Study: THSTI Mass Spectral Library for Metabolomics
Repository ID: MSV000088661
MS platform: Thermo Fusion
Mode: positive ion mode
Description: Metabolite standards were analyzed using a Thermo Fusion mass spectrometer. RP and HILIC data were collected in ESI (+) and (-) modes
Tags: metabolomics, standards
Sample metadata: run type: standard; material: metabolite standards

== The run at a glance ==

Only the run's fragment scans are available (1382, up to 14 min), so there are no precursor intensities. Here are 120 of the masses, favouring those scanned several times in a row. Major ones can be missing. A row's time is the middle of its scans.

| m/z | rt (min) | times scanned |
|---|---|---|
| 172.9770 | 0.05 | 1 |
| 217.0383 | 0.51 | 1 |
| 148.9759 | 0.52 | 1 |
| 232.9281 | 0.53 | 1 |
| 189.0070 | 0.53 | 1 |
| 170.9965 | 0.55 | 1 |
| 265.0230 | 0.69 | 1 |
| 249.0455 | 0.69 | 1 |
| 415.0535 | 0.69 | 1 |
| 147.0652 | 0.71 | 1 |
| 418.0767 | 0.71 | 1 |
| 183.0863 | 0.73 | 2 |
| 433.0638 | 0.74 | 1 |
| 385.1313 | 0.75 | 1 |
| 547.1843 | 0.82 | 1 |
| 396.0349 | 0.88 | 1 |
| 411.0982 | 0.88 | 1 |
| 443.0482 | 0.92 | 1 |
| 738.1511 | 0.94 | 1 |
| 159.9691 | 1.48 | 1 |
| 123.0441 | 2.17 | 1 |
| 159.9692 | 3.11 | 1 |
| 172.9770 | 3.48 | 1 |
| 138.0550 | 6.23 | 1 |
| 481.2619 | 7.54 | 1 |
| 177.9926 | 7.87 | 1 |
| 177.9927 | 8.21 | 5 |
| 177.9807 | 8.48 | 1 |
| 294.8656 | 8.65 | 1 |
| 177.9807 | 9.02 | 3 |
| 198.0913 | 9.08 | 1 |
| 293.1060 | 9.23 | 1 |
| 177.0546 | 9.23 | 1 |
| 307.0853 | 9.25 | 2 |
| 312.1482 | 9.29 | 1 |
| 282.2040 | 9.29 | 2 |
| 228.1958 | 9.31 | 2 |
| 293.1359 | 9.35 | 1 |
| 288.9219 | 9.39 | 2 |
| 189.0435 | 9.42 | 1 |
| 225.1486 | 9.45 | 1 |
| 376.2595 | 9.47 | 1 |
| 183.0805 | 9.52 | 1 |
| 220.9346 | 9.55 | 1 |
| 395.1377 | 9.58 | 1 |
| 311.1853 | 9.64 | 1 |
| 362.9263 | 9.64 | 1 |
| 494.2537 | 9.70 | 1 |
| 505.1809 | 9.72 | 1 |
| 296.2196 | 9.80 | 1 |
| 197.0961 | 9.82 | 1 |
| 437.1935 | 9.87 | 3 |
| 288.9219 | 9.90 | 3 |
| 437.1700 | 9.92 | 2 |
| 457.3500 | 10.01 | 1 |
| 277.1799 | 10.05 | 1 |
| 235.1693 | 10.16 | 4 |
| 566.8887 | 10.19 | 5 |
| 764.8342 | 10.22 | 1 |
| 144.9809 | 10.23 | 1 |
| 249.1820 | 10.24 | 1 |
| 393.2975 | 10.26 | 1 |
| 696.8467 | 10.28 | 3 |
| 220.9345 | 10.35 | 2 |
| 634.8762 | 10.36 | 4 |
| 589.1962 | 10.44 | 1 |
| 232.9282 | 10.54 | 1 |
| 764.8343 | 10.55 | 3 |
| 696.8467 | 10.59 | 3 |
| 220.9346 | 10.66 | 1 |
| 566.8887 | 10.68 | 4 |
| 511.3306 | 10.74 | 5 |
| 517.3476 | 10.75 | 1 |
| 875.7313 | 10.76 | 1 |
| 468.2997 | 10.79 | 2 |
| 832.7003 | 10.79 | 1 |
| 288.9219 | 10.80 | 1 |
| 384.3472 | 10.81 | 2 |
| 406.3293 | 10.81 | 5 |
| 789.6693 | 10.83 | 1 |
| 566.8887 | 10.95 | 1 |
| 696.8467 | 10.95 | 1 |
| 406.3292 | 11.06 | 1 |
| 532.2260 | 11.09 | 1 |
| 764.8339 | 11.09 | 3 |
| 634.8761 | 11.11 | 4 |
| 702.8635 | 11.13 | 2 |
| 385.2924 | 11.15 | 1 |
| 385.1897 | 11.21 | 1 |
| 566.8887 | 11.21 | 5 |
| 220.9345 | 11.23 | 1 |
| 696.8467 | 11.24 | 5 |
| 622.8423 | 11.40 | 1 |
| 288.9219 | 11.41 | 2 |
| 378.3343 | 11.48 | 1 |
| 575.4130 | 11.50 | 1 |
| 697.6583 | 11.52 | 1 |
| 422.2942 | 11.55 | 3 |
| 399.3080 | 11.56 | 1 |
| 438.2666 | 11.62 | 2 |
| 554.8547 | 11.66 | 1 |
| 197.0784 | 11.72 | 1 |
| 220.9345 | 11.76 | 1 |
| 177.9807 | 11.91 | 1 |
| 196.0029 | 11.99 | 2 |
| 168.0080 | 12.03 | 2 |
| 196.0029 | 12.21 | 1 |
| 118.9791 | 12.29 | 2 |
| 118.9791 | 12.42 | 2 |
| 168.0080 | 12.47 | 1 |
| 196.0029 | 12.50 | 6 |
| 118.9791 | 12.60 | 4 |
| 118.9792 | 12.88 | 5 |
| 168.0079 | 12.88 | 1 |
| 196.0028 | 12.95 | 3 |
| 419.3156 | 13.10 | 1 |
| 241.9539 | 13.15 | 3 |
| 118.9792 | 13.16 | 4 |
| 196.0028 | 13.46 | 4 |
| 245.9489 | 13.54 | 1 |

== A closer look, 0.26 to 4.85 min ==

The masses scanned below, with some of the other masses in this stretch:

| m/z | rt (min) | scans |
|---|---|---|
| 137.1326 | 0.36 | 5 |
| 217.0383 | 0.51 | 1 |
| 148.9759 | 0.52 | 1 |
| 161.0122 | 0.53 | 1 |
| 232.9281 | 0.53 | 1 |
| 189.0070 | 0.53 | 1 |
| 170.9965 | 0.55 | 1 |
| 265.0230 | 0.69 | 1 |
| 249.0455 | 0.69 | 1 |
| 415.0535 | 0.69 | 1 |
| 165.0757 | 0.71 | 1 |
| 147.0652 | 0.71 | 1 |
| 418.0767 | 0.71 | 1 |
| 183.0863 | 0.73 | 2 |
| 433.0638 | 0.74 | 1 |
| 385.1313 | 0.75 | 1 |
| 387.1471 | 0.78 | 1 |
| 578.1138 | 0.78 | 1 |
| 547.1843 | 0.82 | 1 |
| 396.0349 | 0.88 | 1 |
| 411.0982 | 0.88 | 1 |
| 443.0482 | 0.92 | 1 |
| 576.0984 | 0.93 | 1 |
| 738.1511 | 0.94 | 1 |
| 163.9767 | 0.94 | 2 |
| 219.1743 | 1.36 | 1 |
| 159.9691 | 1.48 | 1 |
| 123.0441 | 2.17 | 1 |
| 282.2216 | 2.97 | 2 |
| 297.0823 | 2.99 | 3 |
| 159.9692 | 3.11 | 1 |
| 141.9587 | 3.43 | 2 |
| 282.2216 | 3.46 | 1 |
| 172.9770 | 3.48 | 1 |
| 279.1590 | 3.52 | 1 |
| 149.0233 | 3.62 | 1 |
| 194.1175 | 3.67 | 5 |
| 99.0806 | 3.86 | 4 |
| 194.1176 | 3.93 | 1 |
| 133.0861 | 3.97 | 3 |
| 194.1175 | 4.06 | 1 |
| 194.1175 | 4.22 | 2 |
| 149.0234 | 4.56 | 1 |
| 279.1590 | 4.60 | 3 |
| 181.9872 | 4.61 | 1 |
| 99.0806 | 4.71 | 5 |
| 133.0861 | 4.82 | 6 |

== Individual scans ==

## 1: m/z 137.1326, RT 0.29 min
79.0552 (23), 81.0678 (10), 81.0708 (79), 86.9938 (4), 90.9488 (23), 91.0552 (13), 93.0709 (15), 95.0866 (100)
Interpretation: Ion formula C10H17+; adduct and structure open.
Peak formulas, by exact mass: 79.0552 = C6H7+ (C4H10 lost) | 81.0708 = C6H9+ (C4H8 lost) | 93.0709 = C7H9+ (C3H8 lost) | 95.0866 = C7H11+ (C3H6 lost)

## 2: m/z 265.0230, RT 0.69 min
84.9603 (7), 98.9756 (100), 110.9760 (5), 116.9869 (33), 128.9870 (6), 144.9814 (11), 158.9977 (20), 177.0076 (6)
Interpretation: Probably not a sample metabolite as such: calcium adduct ion, CaC7H13O8+.

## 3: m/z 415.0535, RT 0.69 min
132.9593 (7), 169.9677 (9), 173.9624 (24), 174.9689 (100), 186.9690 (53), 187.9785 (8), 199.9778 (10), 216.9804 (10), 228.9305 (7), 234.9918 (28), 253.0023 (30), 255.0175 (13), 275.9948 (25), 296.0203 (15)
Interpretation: Reads as inorganic or metal-containing ion.

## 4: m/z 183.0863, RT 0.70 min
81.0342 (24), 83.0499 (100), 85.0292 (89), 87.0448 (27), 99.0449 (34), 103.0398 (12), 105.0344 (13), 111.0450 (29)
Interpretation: Ion formula C6H15O6+; adduct and structure open.
Peak formulas, by exact mass: 81.0342 = C5H5O+ | 83.0499 = C5H7O+ | 85.0292 = C4H5O2+ | 87.0448 = C4H7O2+ | 99.0449 = C5H7O2+ | 103.0398 = C4H7O3+ | 111.0450 = C6H7O2+

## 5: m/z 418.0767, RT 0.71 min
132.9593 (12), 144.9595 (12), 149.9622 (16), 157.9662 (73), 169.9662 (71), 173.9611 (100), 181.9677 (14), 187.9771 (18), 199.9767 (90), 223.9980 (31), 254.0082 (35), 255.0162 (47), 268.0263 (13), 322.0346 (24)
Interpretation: Reads as inorganic or metal-containing ion.

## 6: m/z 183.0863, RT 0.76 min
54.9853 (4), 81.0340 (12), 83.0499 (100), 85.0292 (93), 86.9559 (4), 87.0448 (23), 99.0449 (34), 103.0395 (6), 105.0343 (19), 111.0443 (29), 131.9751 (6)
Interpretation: Tentatively Mannitol, OCC(O)C(O)C(O)C(O)CO or a related isomer (C6H14O6, [M+H]+). Class: Organooxygen compounds.
Peak formulas, by exact mass: 81.0340 = C5H5O+ | 83.0499 = C5H7O+ | 85.0292 = C4H5O2+ | 87.0448 = C4H7O2+ | 99.0449 = C5H7O2+ | 103.0395 = C4H7O3+ | 111.0443 = C6H7O2+

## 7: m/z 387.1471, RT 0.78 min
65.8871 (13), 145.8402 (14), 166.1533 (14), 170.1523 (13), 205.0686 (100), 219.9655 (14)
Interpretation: Appears at about the same time as scan 6, and together they fit one molecule, C6H14O6, as [M+H]+ there and [2M+Na]+ here. So this ion is probably C12H28NaO12+.

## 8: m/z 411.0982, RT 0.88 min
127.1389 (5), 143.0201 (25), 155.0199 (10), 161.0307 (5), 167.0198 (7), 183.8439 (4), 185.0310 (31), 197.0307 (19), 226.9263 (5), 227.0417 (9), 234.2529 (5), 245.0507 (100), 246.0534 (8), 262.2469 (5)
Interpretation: Ranked ion formulas (unconfirmed): C15H25O9P2+ 0.10.

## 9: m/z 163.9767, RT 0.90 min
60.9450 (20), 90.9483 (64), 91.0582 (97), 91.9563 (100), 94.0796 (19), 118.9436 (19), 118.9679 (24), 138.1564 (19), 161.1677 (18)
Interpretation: Reads as inorganic or metal-containing ion.

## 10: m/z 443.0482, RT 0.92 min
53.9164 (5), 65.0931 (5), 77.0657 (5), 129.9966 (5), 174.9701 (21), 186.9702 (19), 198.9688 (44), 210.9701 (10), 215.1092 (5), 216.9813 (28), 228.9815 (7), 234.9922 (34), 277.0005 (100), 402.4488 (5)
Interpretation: No confident match or formula.

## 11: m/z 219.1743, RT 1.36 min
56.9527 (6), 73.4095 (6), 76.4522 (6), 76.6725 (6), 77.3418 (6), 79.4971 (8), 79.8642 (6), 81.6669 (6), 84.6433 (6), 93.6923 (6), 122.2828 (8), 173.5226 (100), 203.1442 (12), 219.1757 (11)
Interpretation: Ion formula probably C15H23O+. A better scan would help confirm this. Much of the strong signal is not assigned to this ion.

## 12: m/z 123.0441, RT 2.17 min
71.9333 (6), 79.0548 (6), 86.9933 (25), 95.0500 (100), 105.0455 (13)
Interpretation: Ion C7H7O2+, likely [M+H]+ of C7H6O2; structure open.
Peak formulas, by exact mass: 79.0548 = C6H7+ (CO2 lost) | 95.0500 = C6H7O+ (CO lost)
Structure candidates for C7H6O2 [M+H]+, most likely first: 0.11 4-hydroxybenzaldehyde, O=Cc1ccc(O)cc1 | 0.89 not listed

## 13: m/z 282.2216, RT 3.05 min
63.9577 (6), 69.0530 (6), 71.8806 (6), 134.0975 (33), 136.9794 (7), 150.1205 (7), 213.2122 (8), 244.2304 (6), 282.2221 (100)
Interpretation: Ion C20H28N+, likely [M+H]+ of C20H27N; structure open.

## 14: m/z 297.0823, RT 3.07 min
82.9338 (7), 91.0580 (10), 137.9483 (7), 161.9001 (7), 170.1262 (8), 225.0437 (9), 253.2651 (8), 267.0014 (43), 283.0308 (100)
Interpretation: Probably not a sample metabolite as such: iron adduct ion, FeC10H25O4S+.

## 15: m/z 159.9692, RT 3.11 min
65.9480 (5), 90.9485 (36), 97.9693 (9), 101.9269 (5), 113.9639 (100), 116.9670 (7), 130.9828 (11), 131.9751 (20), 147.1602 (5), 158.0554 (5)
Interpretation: Reads as inorganic or metal-containing ion.

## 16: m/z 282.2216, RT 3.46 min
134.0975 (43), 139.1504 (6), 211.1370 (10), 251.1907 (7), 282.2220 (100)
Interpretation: Ion C20H28N+, likely [M+H]+ of C20H27N; structure open.
Peak formulas, by exact mass: 134.0975 = C9H12N+ | 211.1370 = C15H17N+• | 282.2220 = C20H28N+ precursor

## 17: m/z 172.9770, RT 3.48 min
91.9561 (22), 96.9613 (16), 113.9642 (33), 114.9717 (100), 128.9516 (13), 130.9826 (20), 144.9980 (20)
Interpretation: Reads as inorganic or metal-containing ion.

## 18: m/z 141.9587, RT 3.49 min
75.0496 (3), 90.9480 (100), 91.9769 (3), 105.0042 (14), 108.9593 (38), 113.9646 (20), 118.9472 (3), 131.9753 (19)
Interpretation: Reads as inorganic or metal-containing ion.

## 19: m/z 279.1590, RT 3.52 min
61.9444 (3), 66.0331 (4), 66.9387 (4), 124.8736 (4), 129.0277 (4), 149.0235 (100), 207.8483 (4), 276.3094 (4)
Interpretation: Ion C16H23O4+, likely [M+H]+ of C16H22O4; structure open. A better scan would help confirm this.
Peak formulas, by exact mass: 149.0235 = C8H5O3+
Structure candidates for C16H22O4 [M+H]+, most likely first: 0.27 Dibutyl phthalate, CCCCOC(=O)c1ccccc1C(=O)OCCCC | 0.07 Diisobutyl phthalate, CC(C)COC(=O)c1ccccc1C(=O)OCC(C)C | 0.06 Octyl hydrogen phthalate, CCCCCCCCOC(=O)c1ccccc1C(=O)O | 0.60 not listed

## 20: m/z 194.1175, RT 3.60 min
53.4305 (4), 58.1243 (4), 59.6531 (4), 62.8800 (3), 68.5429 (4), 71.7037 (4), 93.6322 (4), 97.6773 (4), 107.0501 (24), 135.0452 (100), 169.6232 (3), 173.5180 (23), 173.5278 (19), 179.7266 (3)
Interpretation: Ion formula C11H16NO2+; adduct and structure open.
Peak formulas, by exact mass: 107.0501 = C7H7O+ (C4H9NO lost) | 135.0452 = C8H7O2+ (C3H9N lost)

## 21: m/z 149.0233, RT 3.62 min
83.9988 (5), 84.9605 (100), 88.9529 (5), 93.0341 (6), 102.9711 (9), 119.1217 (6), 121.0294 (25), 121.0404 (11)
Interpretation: Reads as inorganic or metal-containing ion.

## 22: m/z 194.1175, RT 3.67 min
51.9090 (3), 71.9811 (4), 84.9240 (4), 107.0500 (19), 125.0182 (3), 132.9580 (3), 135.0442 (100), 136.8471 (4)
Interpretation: Ion formula C11H16NO2+; adduct and structure open.
Peak formulas, by exact mass: 107.0500 = C7H7O+ (C4H9NO lost) | 135.0442 = C8H7O2+ (C3H9N lost)

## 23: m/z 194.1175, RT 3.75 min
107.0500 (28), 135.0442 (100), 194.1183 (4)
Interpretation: Ion formula C11H16NO2+; adduct and structure open.
Peak formulas, by exact mass: 107.0500 = C7H7O+ (C4H9NO lost) | 135.0442 = C8H7O2+ (C3H9N lost) | 194.1183 = C11H16NO2+ precursor

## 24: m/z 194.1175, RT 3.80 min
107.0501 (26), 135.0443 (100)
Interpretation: Ion formula C11H16NO2+; adduct and structure open.
Peak formulas, by exact mass: 107.0501 = C7H7O+ (C4H9NO lost) | 135.0443 = C8H7O2+ (C3H9N lost)

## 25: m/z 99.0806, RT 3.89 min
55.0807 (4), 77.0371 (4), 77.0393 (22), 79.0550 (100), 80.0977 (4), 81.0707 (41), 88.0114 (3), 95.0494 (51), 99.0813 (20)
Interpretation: Ion C6H11O+, likely [M+H]+ of C6H10O; structure open.

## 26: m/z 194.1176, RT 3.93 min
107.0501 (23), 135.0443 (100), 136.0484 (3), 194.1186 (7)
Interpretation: Ion formula C11H16NO2+; adduct and structure open.
Peak formulas, by exact mass: 107.0501 = C7H7O+ (C4H9NO lost) | 135.0443 = C8H7O2+ (C3H9N lost) | 194.1186 = C11H16NO2+ precursor

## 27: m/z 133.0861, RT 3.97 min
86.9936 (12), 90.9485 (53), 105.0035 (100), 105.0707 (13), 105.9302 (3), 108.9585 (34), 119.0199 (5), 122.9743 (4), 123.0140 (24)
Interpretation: Ion formula probably C6H13O3+. Much of the strong signal is not assigned to this ion.

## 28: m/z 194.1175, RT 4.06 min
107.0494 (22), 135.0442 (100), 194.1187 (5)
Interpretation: Ion formula C11H16NO2+; adduct and structure open.
Peak formulas, by exact mass: 107.0494 = C7H7O+ (C4H9NO lost) | 135.0442 = C8H7O2+ (C3H9N lost) | 194.1187 = C11H16NO2+ precursor

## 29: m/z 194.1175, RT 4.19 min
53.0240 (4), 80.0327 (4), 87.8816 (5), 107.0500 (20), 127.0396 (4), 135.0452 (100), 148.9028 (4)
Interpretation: Ion formula C11H16NO2+; adduct and structure open.
Peak formulas, by exact mass: 107.0500 = C7H7O+ (C4H9NO lost) | 135.0452 = C8H7O2+ (C3H9N lost)

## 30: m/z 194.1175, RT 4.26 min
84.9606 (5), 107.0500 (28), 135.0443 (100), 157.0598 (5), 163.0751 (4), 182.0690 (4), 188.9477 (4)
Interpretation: Ion formula C11H16NO2+; adduct and structure open.
Peak formulas, by exact mass: 107.0500 = C7H7O+ (C4H9NO lost) | 135.0443 = C8H7O2+ (C3H9N lost)

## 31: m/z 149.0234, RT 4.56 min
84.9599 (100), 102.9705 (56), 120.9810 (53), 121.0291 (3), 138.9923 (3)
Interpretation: Ion formula C8H5O3+; adduct and structure open. Possibly formed in the source. Much of the strong signal is not assigned to this ion.

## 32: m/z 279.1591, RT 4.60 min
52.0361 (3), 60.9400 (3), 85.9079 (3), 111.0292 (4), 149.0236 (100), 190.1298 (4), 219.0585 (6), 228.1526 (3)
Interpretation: Ion C16H23O4+, likely [M+H]+ of C16H22O4; structure open. Class: Benzene and substituted derivatives.
Peak formulas, by exact mass: 149.0236 = C8H5O3+

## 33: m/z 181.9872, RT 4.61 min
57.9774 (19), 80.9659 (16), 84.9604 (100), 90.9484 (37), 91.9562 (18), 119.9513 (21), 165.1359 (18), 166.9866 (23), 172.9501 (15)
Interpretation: Reads as inorganic or metal-containing ion. A better scan would help confirm this.

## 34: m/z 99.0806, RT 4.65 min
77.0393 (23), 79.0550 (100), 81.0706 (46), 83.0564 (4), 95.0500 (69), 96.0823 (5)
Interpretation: Ion C6H11O+, likely [M+H]+ of C6H10O; structure open.

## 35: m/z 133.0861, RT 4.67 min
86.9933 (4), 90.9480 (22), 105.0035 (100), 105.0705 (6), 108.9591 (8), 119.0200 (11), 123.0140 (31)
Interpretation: Ion formula probably C6H13O3+. Much of the strong signal is not assigned to this ion.

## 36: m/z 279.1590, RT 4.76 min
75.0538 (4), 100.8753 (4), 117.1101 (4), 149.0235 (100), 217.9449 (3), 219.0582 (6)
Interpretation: Ion C16H23O4+, likely [M+H]+ of C16H22O4; structure open. Class: Benzene and substituted derivatives. A better scan would help confirm this.
Peak formulas, by exact mass: 149.0235 = C8H5O3+

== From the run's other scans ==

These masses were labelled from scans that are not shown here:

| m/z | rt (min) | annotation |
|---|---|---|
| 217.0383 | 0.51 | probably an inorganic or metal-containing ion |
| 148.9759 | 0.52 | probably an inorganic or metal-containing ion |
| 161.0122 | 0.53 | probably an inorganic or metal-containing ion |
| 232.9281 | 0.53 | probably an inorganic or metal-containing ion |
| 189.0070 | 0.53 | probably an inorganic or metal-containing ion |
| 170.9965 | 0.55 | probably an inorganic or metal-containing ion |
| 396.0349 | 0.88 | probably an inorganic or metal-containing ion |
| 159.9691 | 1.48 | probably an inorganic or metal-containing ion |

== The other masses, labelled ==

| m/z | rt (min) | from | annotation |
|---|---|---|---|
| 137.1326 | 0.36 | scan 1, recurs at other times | C10H17+ (perhaps background, or a peak's tail) |
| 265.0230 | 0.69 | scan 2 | probably a calcium adduct ion |
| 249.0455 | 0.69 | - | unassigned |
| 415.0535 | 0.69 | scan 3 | probably an inorganic or metal-containing ion |
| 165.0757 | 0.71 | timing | probably [M+H-H2O]+ of the molecule that gives 183.0863 (tentatively Mannitol or an isomer) |
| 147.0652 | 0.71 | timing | probably [M+H-2H2O]+ of the molecule that gives 183.0863 (tentatively Mannitol or an isomer) |
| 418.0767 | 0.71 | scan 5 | probably an inorganic or metal-containing ion |
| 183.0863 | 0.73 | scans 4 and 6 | tentatively Mannitol or an isomer, C6H14O6 [M+H]+ |
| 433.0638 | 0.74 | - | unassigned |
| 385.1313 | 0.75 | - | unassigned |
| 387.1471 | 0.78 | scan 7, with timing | probably [2M+Na]+ of the molecule that gives 183.0863 (tentatively Mannitol or an isomer) |
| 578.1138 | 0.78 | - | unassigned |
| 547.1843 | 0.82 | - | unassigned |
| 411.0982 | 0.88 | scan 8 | unassigned |
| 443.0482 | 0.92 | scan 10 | unassigned |
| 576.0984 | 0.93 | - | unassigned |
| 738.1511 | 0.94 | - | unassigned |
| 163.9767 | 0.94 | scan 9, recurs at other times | probably an inorganic or metal-containing ion (perhaps background, or a peak's tail) |
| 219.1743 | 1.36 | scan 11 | tentatively C15H23O+ (the spectrum may be mixed) |
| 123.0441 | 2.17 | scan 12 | probably C7H6O2 [M+H]+ |
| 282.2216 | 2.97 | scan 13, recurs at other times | probably C20H27N [M+H]+ (perhaps background, or a peak's tail) |
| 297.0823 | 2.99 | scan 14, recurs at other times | probably an iron adduct ion (perhaps background, or a peak's tail) |
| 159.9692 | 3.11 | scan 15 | probably an inorganic or metal-containing ion |
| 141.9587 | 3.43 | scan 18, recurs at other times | probably an inorganic or metal-containing ion (perhaps background, or a peak's tail) |
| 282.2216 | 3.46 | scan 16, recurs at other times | probably C20H27N [M+H]+ (perhaps background, or a peak's tail) |
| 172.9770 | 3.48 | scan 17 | probably an inorganic or metal-containing ion |
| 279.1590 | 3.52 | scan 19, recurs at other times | probably C16H22O4 [M+H]+ (perhaps background, or a peak's tail) |
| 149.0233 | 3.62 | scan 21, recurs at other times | probably an inorganic or metal-containing ion (perhaps background, or a peak's tail) |
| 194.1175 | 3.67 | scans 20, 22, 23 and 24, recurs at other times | C11H16NO2+ (perhaps background, or a peak's tail) |
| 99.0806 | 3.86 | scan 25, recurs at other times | probably C6H10O [M+H]+ (perhaps background, or a peak's tail) |
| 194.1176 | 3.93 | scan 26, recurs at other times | C11H16NO2+ (perhaps background, or a peak's tail) |
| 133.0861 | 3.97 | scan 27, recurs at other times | tentatively C6H13O3+ (the spectrum may be mixed) (perhaps background, or a peak's tail) |
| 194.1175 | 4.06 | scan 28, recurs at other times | C11H16NO2+ (perhaps background, or a peak's tail) |
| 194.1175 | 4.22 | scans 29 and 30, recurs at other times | C11H16NO2+ (perhaps background, or a peak's tail) |
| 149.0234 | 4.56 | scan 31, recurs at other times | probably C8H5O3+ (the spectrum may be mixed) (perhaps background, or a peak's tail) |
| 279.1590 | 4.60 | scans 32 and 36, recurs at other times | probably C16H22O4 [M+H]+ (perhaps background, or a peak's tail) |
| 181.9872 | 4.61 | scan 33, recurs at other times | probably an inorganic or metal-containing ion (perhaps background, or a peak's tail) |
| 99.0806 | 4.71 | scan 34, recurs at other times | probably C6H10O [M+H]+ (perhaps background, or a peak's tail) |
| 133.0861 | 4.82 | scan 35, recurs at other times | tentatively C6H13O3+ (the spectrum may be mixed) (perhaps background, or a peak's tail) |

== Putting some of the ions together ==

- At 0.73 min, 4 masses probably come from one molecule, tentatively Mannitol or an isomer (C6H14O6): 183.0863 [M+H]+, 165.0757 [M+H-H2O]+, 147.0652 [M+H-2H2O]+ and 387.1471 [2M+Na]+.